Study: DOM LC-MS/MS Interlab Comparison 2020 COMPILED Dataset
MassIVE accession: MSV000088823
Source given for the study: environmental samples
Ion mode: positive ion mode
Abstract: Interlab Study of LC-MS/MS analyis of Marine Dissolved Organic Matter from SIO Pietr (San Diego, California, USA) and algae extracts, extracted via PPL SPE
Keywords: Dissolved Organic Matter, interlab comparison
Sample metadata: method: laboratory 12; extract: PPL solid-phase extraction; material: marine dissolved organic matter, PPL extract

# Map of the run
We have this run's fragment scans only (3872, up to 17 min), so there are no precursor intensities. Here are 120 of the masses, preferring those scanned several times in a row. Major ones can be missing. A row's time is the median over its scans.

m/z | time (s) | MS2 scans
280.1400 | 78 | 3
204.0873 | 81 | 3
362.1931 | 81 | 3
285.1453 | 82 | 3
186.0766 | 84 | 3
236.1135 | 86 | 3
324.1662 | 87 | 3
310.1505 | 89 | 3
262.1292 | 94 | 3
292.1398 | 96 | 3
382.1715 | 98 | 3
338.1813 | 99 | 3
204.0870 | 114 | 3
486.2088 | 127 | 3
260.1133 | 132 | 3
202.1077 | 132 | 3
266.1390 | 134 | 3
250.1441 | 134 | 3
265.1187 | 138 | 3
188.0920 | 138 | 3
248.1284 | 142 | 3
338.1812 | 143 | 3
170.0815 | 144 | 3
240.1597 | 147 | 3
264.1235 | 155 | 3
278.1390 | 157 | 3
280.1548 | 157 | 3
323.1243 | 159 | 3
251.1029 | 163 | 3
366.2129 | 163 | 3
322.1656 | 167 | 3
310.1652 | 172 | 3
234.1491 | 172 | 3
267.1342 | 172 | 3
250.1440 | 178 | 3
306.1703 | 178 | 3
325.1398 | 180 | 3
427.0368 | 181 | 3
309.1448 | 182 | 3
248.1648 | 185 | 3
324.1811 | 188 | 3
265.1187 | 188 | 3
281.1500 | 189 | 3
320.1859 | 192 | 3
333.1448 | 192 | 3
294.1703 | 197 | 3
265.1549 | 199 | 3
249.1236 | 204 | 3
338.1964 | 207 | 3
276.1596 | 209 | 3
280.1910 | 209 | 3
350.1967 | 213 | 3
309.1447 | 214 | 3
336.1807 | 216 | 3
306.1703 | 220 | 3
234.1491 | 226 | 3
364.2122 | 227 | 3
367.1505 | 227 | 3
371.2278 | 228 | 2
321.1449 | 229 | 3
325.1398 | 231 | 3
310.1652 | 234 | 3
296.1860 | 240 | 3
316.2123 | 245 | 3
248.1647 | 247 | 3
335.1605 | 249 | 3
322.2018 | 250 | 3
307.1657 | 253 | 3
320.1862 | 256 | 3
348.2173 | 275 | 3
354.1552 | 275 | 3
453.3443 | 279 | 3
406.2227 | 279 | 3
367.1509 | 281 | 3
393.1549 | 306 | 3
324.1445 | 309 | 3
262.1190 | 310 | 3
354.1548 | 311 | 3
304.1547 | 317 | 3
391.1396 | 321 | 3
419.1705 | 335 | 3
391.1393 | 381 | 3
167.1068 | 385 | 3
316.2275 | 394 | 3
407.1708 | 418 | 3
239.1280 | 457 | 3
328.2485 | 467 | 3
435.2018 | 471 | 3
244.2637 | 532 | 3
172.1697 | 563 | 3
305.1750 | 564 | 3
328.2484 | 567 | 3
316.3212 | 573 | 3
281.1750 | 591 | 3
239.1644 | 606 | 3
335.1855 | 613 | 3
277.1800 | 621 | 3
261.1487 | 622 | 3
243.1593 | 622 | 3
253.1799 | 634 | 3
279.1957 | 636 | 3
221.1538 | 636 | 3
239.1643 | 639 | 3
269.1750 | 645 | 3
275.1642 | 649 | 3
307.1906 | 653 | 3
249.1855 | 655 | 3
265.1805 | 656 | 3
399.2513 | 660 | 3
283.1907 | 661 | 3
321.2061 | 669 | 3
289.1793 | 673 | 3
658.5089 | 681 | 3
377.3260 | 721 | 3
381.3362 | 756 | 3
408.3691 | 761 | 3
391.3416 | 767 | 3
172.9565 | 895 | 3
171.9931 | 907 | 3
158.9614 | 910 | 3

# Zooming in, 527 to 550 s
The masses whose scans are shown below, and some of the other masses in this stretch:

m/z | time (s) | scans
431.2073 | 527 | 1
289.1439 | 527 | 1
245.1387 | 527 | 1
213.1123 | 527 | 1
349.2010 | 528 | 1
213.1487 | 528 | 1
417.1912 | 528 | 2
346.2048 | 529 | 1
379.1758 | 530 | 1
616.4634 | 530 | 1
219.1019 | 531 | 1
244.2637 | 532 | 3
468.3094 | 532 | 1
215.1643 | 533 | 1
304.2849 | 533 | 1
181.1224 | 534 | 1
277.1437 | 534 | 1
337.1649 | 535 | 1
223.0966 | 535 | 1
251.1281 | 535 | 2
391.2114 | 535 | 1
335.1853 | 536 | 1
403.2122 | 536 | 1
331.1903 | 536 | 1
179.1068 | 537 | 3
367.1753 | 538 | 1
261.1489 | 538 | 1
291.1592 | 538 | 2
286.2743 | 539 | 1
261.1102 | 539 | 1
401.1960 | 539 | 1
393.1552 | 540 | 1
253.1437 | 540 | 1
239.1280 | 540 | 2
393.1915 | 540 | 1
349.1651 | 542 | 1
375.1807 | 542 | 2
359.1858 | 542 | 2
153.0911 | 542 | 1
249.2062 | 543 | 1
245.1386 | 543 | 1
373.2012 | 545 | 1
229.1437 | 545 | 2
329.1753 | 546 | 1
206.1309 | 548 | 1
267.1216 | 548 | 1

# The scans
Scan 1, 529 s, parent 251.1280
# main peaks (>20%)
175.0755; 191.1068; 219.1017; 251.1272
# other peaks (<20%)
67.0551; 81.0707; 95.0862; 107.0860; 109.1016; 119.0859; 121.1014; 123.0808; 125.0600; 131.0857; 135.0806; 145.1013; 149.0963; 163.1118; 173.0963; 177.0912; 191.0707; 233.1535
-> Ion formula C14H19O4+; adduct and structure open. Estimated probability 1.00.
Annotated peaks:
251.1272 C14H19O4+ precursor
219.1017 C13H15O3+
191.1068 C12H15O2+
191.0707 C11H11O3+
177.0912 C11H13O2+
175.0755 C11H11O2+
173.0963 C12H13O+
163.1118 C11H15O+
149.0963 C10H13O+
145.1013 C11H13+
135.0806 C9H11O+
131.0857 C10H11+
125.0600 C7H9O2+
119.0859 C9H11+
109.1016 C8H13+
107.0860 C8H11+
95.0862 C7H11+
81.0707 C6H9+
67.0551 C5H7+

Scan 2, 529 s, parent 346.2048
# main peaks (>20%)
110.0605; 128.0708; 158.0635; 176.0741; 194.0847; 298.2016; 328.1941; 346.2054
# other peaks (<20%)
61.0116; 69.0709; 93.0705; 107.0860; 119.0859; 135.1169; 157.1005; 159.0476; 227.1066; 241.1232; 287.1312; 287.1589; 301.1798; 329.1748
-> Ion formula probably C17H32NO4S+. Estimated probability 0.87.
Annotated peaks:
346.2054 C17H32NO4S+ precursor
328.1941 C17H30NO3S+
298.2016 C16H28NO4+
287.1312 C14H23O4S+
194.0847 C7H16NO3S+
176.0741 C7H14NO2S+
159.0476 C7H11O2S+
158.0635 C7H12NOS+
135.1169 C10H15+
128.0708 C6H10NO2+
119.0859 C9H11+
110.0605 C6H8NO+
107.0860 C8H11+
93.0705 C7H9+
69.0709 C5H9+
61.0116 C2H5S+

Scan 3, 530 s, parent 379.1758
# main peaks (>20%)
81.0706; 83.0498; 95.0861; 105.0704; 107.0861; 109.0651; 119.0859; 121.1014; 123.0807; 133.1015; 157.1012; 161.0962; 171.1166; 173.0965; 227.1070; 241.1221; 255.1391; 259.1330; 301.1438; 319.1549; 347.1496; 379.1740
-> Ion C20H27O7+, likely [M+H]+ of C20H26O7; structure open. Estimated probability 0.86.
Annotated peaks:
379.1740 C20H27O7+ precursor
347.1496 C19H23O6+
319.1549 C18H23O5+
301.1438 C18H21O4+
259.1330 C16H19O3+
255.1391 C17H19O2+
241.1221 C16H17O2+
227.1070 C15H15O2+
173.0965 C12H13O+
171.1166 C13H15+
161.0962 C11H13O+
157.1012 C12H13+
119.0859 C9H11+
109.0651 C7H9O+
107.0861 C8H11+
105.0704 C8H9+
95.0861 C7H11+
83.0498 C5H7O+
81.0706 C6H9+

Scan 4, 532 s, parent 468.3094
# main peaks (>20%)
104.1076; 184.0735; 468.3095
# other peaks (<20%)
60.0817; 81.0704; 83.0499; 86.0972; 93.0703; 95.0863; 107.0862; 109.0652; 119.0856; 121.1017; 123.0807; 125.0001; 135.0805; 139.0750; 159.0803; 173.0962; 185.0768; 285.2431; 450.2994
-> [M+H]+ of LPC 14:0, C22H46NO7P (rule-based lipid annotation). Branching and the place of the chain on the backbone are not determined.
Annotated peaks:
468.3095 C22H47NO7P+ precursor
450.2994 C22H45NO6P+
184.0735 C5H15NO4P+
125.0001 C2H6O4P+
104.1076 C5H14NO+
86.0972 C5H12N+
60.0817 C3H10N+

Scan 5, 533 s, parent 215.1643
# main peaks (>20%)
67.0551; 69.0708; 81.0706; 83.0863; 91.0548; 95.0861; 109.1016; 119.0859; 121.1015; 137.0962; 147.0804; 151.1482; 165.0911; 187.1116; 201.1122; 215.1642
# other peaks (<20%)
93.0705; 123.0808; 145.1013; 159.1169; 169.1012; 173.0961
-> Ion C12H23O3+, likely [M+H]+ of C12H22O3; structure open. Estimated probability 0.99.
Annotated peaks:
215.1642 C12H23O3+ precursor
151.1482 C11H19+
145.1013 C11H13+
137.0962 C9H13O+
119.0859 C9H11+
109.1016 C8H13+
95.0861 C7H11+
93.0705 C7H9+
91.0548 C7H7+
83.0863 C6H11+
81.0706 C6H9+
69.0708 C5H9+
67.0551 C5H7+

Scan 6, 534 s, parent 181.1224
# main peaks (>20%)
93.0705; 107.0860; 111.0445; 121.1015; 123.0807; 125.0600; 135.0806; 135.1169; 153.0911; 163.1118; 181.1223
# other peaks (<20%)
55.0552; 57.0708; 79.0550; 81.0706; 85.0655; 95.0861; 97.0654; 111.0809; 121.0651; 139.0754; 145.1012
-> Ion C11H17O2+, likely [M+H]+ of C11H16O2; structure open. Estimated probability 0.82.
Annotated peaks:
181.1223 C11H17O2+ precursor
163.1118 C11H15O+
153.0911 C9H13O2+
145.1012 C11H13+
139.0754 C8H11O2+
135.1169 C10H15+
135.0806 C9H11O+
125.0600 C7H9O2+
121.0651 C8H9O+
111.0809 C7H11O+
111.0445 C6H7O2+
107.0860 C8H11+
97.0654 C6H9O+
95.0861 C7H11+
93.0705 C7H9+
85.0655 C5H9O+
81.0706 C6H9+
79.0550 C6H7+
57.0708 C4H9+
55.0552 C4H7+

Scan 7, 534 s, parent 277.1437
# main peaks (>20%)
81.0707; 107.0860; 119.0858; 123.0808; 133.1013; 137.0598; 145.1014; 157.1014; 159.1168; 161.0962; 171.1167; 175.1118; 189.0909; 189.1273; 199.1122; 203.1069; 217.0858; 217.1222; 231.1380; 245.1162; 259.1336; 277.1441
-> Ion formula C16H21O4+; adduct and structure open. Estimated probability 0.99.
Annotated peaks:
277.1441 C16H21O4+ precursor
259.1336 C16H19O3+
231.1380 C15H19O2+
217.1222 C14H17O2+
217.0858 C13H13O3+
203.1069 C13H15O2+
199.1122 C14H15O+
189.1273 C13H17O+
189.0909 C12H13O2+
175.1118 C12H15O+
171.1167 C13H15+
161.0962 C11H13O+
159.1168 C12H15+
157.1014 C12H13+
145.1014 C11H13+
137.0598 C8H9O2+
119.0858 C9H11+
107.0860 C8H11+
81.0707 C6H9+

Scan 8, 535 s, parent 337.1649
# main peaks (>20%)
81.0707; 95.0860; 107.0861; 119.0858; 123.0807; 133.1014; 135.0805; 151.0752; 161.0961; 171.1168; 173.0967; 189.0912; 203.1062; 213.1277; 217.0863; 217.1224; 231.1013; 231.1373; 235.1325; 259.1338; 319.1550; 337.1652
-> Ion formula C18H25O6+; adduct and structure open. Estimated probability 1.00.
Annotated peaks:
337.1652 C18H25O6+ precursor
319.1550 C18H23O5+
259.1338 C16H19O3+
235.1325 C14H19O3+
231.1013 C14H15O3+
217.1224 C14H17O2+
217.0863 C13H13O3+
213.1277 C15H17O+
189.0912 C12H13O2+
173.0967 C12H13O+
171.1168 C13H15+
161.0961 C11H13O+
151.0752 C9H11O2+
135.0805 C9H11O+
119.0858 C9H11+
107.0861 C8H11+
95.0860 C7H11+
81.0707 C6H9+

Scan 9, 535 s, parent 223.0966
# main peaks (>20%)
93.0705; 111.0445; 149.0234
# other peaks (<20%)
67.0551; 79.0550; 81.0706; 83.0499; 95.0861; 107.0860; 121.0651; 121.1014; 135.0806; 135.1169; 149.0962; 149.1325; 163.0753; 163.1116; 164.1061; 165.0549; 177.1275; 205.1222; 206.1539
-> Ion C12H15O4+, likely [M+H]+ of C12H14O4; structure open. Estimated probability 1.00.
Annotated peaks:
165.0549 C9H9O3+
163.0753 C10H11O2+
149.0962 C10H13O+
149.0234 C8H5O3+
135.1169 C10H15+
135.0806 C9H11O+
121.0651 C8H9O+
111.0445 C6H7O2+
107.0860 C8H11+
95.0861 C7H11+
93.0705 C7H9+
83.0499 C5H7O+
81.0706 C6H9+
79.0550 C6H7+
67.0551 C5H7+
Ranked candidates for C12H14O4 [M+H]+:
Monobutyl phthalate, CCCCOC(=O)c1ccccc1C(=O)O (16%)
Diethyl phthalate, CCOC(=O)c1ccccc1C(=O)OCC (3%)
other (81%)

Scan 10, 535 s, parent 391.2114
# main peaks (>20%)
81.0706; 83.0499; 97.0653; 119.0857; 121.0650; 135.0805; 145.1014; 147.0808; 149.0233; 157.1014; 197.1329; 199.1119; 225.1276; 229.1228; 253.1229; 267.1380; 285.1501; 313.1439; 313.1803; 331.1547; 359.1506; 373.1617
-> Ion C22H31O6+, likely [M+H]+ of C22H30O6; structure open. Estimated probability 0.83.
Annotated peaks:
331.1547 C19H23O5+
313.1803 C20H25O3+
313.1439 C19H21O4+
285.1501 C18H21O3+
229.1228 C15H17O2+
225.1276 C16H17O+
199.1119 C14H15O+
197.1329 C15H17+
157.1014 C12H13+
149.0233 C8H5O3+
147.0808 C10H11O+
145.1014 C11H13+
135.0805 C9H11O+
121.0650 C8H9O+
119.0857 C9H11+
97.0653 C6H9O+
83.0499 C5H7O+
81.0706 C6H9+

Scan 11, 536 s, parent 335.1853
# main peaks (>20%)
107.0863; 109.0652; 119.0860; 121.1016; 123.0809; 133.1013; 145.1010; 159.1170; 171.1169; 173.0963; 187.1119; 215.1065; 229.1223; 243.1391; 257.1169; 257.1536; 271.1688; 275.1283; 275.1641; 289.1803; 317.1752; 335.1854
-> Ion formula C19H27O5+; adduct and structure open. Estimated probability 1.00.
Annotated peaks:
335.1854 C19H27O5+ precursor
317.1752 C19H25O4+
289.1803 C18H25O3+
275.1641 C17H23O3+
275.1283 C16H19O4+
271.1688 C18H23O2+
257.1536 C17H21O2+
257.1169 C16H17O3+
243.1391 C16H19O2+
229.1223 C15H17O2+
215.1065 C14H15O2+
187.1119 C13H15O+
173.0963 C12H13O+
171.1169 C13H15+
159.1170 C12H15+
145.1010 C11H13+
119.0860 C9H11+
109.0652 C7H9O+
107.0863 C8H11+

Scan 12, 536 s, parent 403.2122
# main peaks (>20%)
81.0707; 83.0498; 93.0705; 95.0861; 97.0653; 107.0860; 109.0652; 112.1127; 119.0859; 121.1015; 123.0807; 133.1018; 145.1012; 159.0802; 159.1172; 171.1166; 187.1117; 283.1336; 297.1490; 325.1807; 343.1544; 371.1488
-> Ion C23H31O6+, likely [M+H]+ of C23H30O6; structure open. Estimated probability 0.80.
Annotated peaks:
343.1544 C20H23O5+
325.1807 C21H25O3+
297.1490 C19H21O3+
283.1336 C18H19O3+
187.1117 C13H15O+
171.1166 C13H15+
159.1172 C12H15+
159.0802 C11H11O+
145.1012 C11H13+
119.0859 C9H11+
109.0652 C7H9O+
107.0860 C8H11+
97.0653 C6H9O+
95.0861 C7H11+
93.0705 C7H9+
83.0498 C5H7O+
81.0707 C6H9+

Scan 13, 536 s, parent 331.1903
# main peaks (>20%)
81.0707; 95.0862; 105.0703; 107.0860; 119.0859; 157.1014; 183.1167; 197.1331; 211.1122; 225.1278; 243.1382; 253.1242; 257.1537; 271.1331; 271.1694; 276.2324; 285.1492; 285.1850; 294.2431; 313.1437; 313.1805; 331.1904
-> Ion formula C20H27O4+; adduct and structure open. Estimated probability 0.99.
Annotated peaks:
331.1904 C20H27O4+ precursor
313.1805 C20H25O3+
285.1850 C19H25O2+
285.1492 C18H21O3+
271.1694 C18H23O2+
271.1331 C17H19O3+
257.1537 C17H21O2+
253.1242 C17H17O2+
243.1382 C16H19O2+
225.1278 C16H17O+
211.1122 C15H15O+
197.1331 C15H17+
183.1167 C14H15+
157.1014 C12H13+
119.0859 C9H11+
107.0860 C8H11+
105.0703 C8H9+
95.0862 C7H11+
81.0707 C6H9+

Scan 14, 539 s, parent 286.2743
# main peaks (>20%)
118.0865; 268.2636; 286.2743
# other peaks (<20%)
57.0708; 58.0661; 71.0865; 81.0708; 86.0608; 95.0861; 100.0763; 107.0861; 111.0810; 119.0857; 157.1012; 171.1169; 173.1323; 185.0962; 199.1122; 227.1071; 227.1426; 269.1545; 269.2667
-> Ion formula C17H36NO2+; adduct and structure open. Estimated probability 1.00.
Annotated peaks:
286.2743 C17H36NO2+ precursor
268.2636 C17H34NO+
119.0857 C9H11+
118.0865 C5H12NO2+
111.0810 C7H11O+
107.0861 C8H11+
100.0763 C5H10NO+
95.0861 C7H11+
86.0608 C4H8NO+
81.0708 C6H9+
71.0865 C5H11+
58.0661 C3H8N+
57.0708 C4H9+

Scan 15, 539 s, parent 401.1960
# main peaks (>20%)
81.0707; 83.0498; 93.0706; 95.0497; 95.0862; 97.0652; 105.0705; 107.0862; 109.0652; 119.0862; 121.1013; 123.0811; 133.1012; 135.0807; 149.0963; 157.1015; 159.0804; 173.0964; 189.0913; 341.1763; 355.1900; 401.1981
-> Ion formula C23H29O6+; adduct and structure open. Estimated probability 1.00.
Annotated peaks:
401.1981 C23H29O6+ precursor
355.1900 C22H27O4+
341.1763 C21H25O4+
189.0913 C12H13O2+
173.0964 C12H13O+
159.0804 C11H11O+
157.1015 C12H13+
149.0963 C10H13O+
135.0807 C9H11O+
119.0862 C9H11+
109.0652 C7H9O+
107.0862 C8H11+
105.0705 C8H9+
97.0652 C6H9O+
95.0862 C7H11+
95.0497 C6H7O+
93.0706 C7H9+
83.0498 C5H7O+
81.0707 C6H9+

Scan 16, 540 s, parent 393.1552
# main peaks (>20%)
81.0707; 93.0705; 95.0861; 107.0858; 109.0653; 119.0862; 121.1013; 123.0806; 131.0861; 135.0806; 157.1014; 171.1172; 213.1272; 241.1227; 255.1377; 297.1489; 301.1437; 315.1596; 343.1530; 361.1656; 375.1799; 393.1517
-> Ion formula C20H25O8+; adduct and structure open. Estimated probability 0.91.
Annotated peaks:
393.1517 C20H25O8+ precursor
315.1596 C19H23O4+
301.1437 C18H21O4+
297.1489 C19H21O3+
255.1377 C17H19O2+
241.1227 C16H17O2+
213.1272 C15H17O+
171.1172 C13H15+
157.1014 C12H13+
135.0806 C9H11O+
131.0861 C10H11+
119.0862 C9H11+
109.0653 C7H9O+
107.0858 C8H11+
95.0861 C7H11+
93.0705 C7H9+
81.0707 C6H9+

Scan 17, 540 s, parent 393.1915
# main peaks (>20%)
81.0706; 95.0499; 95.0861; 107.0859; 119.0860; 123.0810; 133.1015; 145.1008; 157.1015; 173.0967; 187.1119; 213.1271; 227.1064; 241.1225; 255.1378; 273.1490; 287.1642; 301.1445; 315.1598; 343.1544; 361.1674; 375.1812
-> Ion formula C21H29O7+; adduct and structure open. Estimated probability 0.97.
Annotated peaks:
375.1812 C21H27O6+
361.1674 C20H25O6+
343.1544 C20H23O5+
315.1598 C19H23O4+
301.1445 C18H21O4+
287.1642 C18H23O3+
273.1490 C17H21O3+
255.1378 C17H19O2+
241.1225 C16H17O2+
227.1064 C15H15O2+
213.1271 C15H17O+
187.1119 C13H15O+
173.0967 C12H13O+
157.1015 C12H13+
145.1008 C11H13+
119.0860 C9H11+
107.0859 C8H11+
95.0861 C7H11+
95.0499 C6H7O+
81.0706 C6H9+

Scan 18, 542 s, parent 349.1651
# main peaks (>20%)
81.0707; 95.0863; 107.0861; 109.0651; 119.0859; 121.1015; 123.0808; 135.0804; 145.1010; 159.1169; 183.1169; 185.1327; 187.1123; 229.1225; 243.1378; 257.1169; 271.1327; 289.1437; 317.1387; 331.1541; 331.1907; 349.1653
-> Ion formula C19H25O6+; adduct and structure open. Estimated probability 1.00.
Annotated peaks:
349.1653 C19H25O6+ precursor
331.1541 C19H23O5+
317.1387 C18H21O5+
289.1437 C17H21O4+
271.1327 C17H19O3+
257.1169 C16H17O3+
243.1378 C16H19O2+
229.1225 C15H17O2+
187.1123 C13H15O+
185.1327 C14H17+
183.1169 C14H15+
159.1169 C12H15+
145.1010 C11H13+
135.0804 C9H11O+
119.0859 C9H11+
109.0651 C7H9O+
107.0861 C8H11+
95.0863 C7H11+
81.0707 C6H9+

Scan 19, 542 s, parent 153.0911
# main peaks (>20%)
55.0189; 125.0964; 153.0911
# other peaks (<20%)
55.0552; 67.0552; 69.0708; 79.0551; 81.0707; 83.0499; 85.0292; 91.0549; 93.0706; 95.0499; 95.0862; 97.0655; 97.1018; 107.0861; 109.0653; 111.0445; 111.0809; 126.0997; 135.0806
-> Ion formula C9H13O2+; adduct and structure open. Estimated probability 1.00.
Annotated peaks:
153.0911 C9H13O2+ precursor
135.0806 C9H11O+
125.0964 C8H13O+
111.0809 C7H11O+
111.0445 C6H7O2+
109.0653 C7H9O+
107.0861 C8H11+
97.1018 C7H13+
97.0655 C6H9O+
95.0862 C7H11+
95.0499 C6H7O+
93.0706 C7H9+
91.0549 C7H7+
85.0292 C4H5O2+
83.0499 C5H7O+
81.0707 C6H9+
79.0551 C6H7+
69.0708 C5H9+
67.0552 C5H7+
55.0552 C4H7+
55.0189 C3H3O+

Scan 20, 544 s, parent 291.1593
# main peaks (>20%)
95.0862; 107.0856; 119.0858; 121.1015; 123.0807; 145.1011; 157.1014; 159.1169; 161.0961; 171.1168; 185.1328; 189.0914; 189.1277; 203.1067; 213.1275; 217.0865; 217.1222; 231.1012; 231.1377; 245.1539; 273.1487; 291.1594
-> Ion formula C17H23O4+; adduct and structure open. Estimated probability 1.00.
Annotated peaks:
291.1594 C17H23O4+ precursor
273.1487 C17H21O3+
245.1539 C16H21O2+
231.1377 C15H19O2+
231.1012 C14H15O3+
217.1222 C14H17O2+
217.0865 C13H13O3+
213.1275 C15H17O+
203.1067 C13H15O2+
189.1277 C13H17O+
189.0914 C12H13O2+
185.1328 C14H17+
171.1168 C13H15+
161.0961 C11H13O+
159.1169 C12H15+
157.1014 C12H13+
145.1011 C11H13+
119.0858 C9H11+
107.0856 C8H11+
95.0862 C7H11+

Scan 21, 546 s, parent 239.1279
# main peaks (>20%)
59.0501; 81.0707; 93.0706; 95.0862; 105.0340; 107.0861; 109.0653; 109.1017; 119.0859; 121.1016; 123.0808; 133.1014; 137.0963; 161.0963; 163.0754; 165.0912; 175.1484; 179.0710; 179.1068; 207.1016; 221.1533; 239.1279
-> Ion C13H19O4+, likely [M+H]+ of C13H18O4; structure open. Estimated probability 0.83.
Annotated peaks:
239.1279 C13H19O4+ precursor
207.1016 C12H15O3+
179.1068 C11H15O2+
179.0710 C10H11O3+
165.0912 C10H13O2+
163.0754 C10H11O2+
161.0963 C11H13O+
137.0963 C9H13O+
119.0859 C9H11+
109.1017 C8H13+
109.0653 C7H9O+
107.0861 C8H11+
105.0340 C7H5O+
95.0862 C7H11+
93.0706 C7H9+
81.0707 C6H9+
59.0501 C3H7O+

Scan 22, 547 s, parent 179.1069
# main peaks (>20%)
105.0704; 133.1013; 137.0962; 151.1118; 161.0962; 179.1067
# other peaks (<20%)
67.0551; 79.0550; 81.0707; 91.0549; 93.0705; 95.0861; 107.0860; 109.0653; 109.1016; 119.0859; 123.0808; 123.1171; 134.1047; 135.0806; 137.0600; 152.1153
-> Ion formula C11H15O2+; adduct and structure open. Estimated probability 1.00.
Annotated peaks:
179.1067 C11H15O2+ precursor
161.0962 C11H13O+
151.1118 C10H15O+
137.0962 C9H13O+
137.0600 C8H9O2+
135.0806 C9H11O+
123.1171 C9H15+
119.0859 C9H11+
109.1016 C8H13+
109.0653 C7H9O+
107.0860 C8H11+
105.0704 C8H9+
95.0861 C7H11+
93.0705 C7H9+
91.0549 C7H7+
81.0707 C6H9+
79.0550 C6H7+
67.0551 C5H7+

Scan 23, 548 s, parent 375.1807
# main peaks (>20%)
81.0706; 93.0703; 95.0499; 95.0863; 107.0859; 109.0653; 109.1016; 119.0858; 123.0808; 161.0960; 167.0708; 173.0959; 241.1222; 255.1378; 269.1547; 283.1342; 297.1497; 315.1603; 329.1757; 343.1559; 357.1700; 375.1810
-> Ion formula C21H27O6+; adduct and structure open. Estimated probability 1.00.
Annotated peaks:
375.1810 C21H27O6+ precursor
357.1700 C21H25O5+
343.1559 C20H23O5+
329.1757 C20H25O4+
315.1603 C19H23O4+
297.1497 C19H21O3+
283.1342 C18H19O3+
269.1547 C18H21O2+
255.1378 C17H19O2+
241.1222 C16H17O2+
173.0959 C12H13O+
167.0708 C9H11O3+
161.0960 C11H13O+
119.0858 C9H11+
109.1016 C8H13+
109.0653 C7H9O+
107.0859 C8H11+
95.0863 C7H11+
95.0499 C6H7O+
93.0703 C7H9+
81.0706 C6H9+

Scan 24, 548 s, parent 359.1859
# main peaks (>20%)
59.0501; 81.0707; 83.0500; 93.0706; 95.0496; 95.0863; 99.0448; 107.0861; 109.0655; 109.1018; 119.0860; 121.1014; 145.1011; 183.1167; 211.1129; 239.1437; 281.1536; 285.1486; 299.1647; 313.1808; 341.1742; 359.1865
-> Ion formula C21H27O5+; adduct and structure open. Estimated probability 1.00.
Annotated peaks:
359.1865 C21H27O5+ precursor
341.1742 C21H25O4+
313.1808 C20H25O3+
299.1647 C19H23O3+
285.1486 C18H21O3+
281.1536 C19H21O2+
239.1437 C17H19O+
211.1129 C15H15O+
183.1167 C14H15+
145.1011 C11H13+
119.0860 C9H11+
109.1018 C8H13+
109.0655 C7H9O+
107.0861 C8H11+
99.0448 C5H7O2+
95.0863 C7H11+
95.0496 C6H7O+
93.0706 C7H9+
83.0500 C5H7O+
81.0707 C6H9+
59.0501 C3H7O+

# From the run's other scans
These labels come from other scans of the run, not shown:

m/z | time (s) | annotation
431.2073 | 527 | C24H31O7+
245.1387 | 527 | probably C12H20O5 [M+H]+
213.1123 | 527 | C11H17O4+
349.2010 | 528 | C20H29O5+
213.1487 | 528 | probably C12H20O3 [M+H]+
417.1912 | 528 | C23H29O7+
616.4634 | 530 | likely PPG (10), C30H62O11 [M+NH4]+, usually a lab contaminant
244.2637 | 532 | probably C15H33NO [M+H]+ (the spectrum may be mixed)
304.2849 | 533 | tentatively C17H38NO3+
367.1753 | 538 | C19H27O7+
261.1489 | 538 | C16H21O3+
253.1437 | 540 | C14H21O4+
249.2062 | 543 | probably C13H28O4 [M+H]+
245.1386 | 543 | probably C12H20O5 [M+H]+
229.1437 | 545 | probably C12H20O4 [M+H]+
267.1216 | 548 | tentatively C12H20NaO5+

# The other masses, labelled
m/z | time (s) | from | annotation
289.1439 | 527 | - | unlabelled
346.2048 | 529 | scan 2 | tentatively C17H32NO4S+
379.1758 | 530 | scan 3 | probably C20H26O7 [M+H]+
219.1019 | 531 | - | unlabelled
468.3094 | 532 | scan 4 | LPC 14:0, C22H46NO7P [M+H]+
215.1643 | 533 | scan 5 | probably C12H22O3 [M+H]+
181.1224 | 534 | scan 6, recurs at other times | probably C11H16O2 [M+H]+ (perhaps background, or a peak's tail)
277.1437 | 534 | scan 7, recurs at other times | C16H21O4+ (perhaps background, or a peak's tail)
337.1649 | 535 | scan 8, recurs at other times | C18H25O6+ (perhaps background, or a peak's tail)
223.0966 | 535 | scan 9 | probably C12H14O4 [M+H]+
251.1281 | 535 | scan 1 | C14H19O4+
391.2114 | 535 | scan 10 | probably C22H30O6 [M+H]+
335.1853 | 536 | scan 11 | C19H27O5+
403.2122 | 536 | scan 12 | probably C23H30O6 [M+H]+
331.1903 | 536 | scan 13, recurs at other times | C20H27O4+ (perhaps background, or a peak's tail)
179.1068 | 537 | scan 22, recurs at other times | C11H15O2+ (perhaps background, or a peak's tail)
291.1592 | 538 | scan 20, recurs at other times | C17H23O4+ (perhaps background, or a peak's tail)
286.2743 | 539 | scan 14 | C17H36NO2+
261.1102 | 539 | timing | probably [M+Na]+ of the molecule that gives 239.1280 (C13H18O4)
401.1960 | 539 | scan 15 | C23H29O6+
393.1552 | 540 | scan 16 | C20H25O8+
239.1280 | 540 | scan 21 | probably C13H18O4 [M+H]+
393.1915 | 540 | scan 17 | C21H29O7+
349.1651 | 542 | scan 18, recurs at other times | C19H25O6+ (perhaps background, or a peak's tail)
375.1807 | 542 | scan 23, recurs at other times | C21H27O6+ (perhaps background, or a peak's tail)
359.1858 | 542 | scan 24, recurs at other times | C21H27O5+ (perhaps background, or a peak's tail)
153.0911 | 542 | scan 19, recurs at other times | C9H13O2+ (perhaps background, or a peak's tail)
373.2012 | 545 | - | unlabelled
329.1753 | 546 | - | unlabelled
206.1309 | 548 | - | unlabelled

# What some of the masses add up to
- At 540 s, 2 masses probably come from one molecule, C13H18O4: 239.1280 [M+H]+ and 261.1102 [M+Na]+.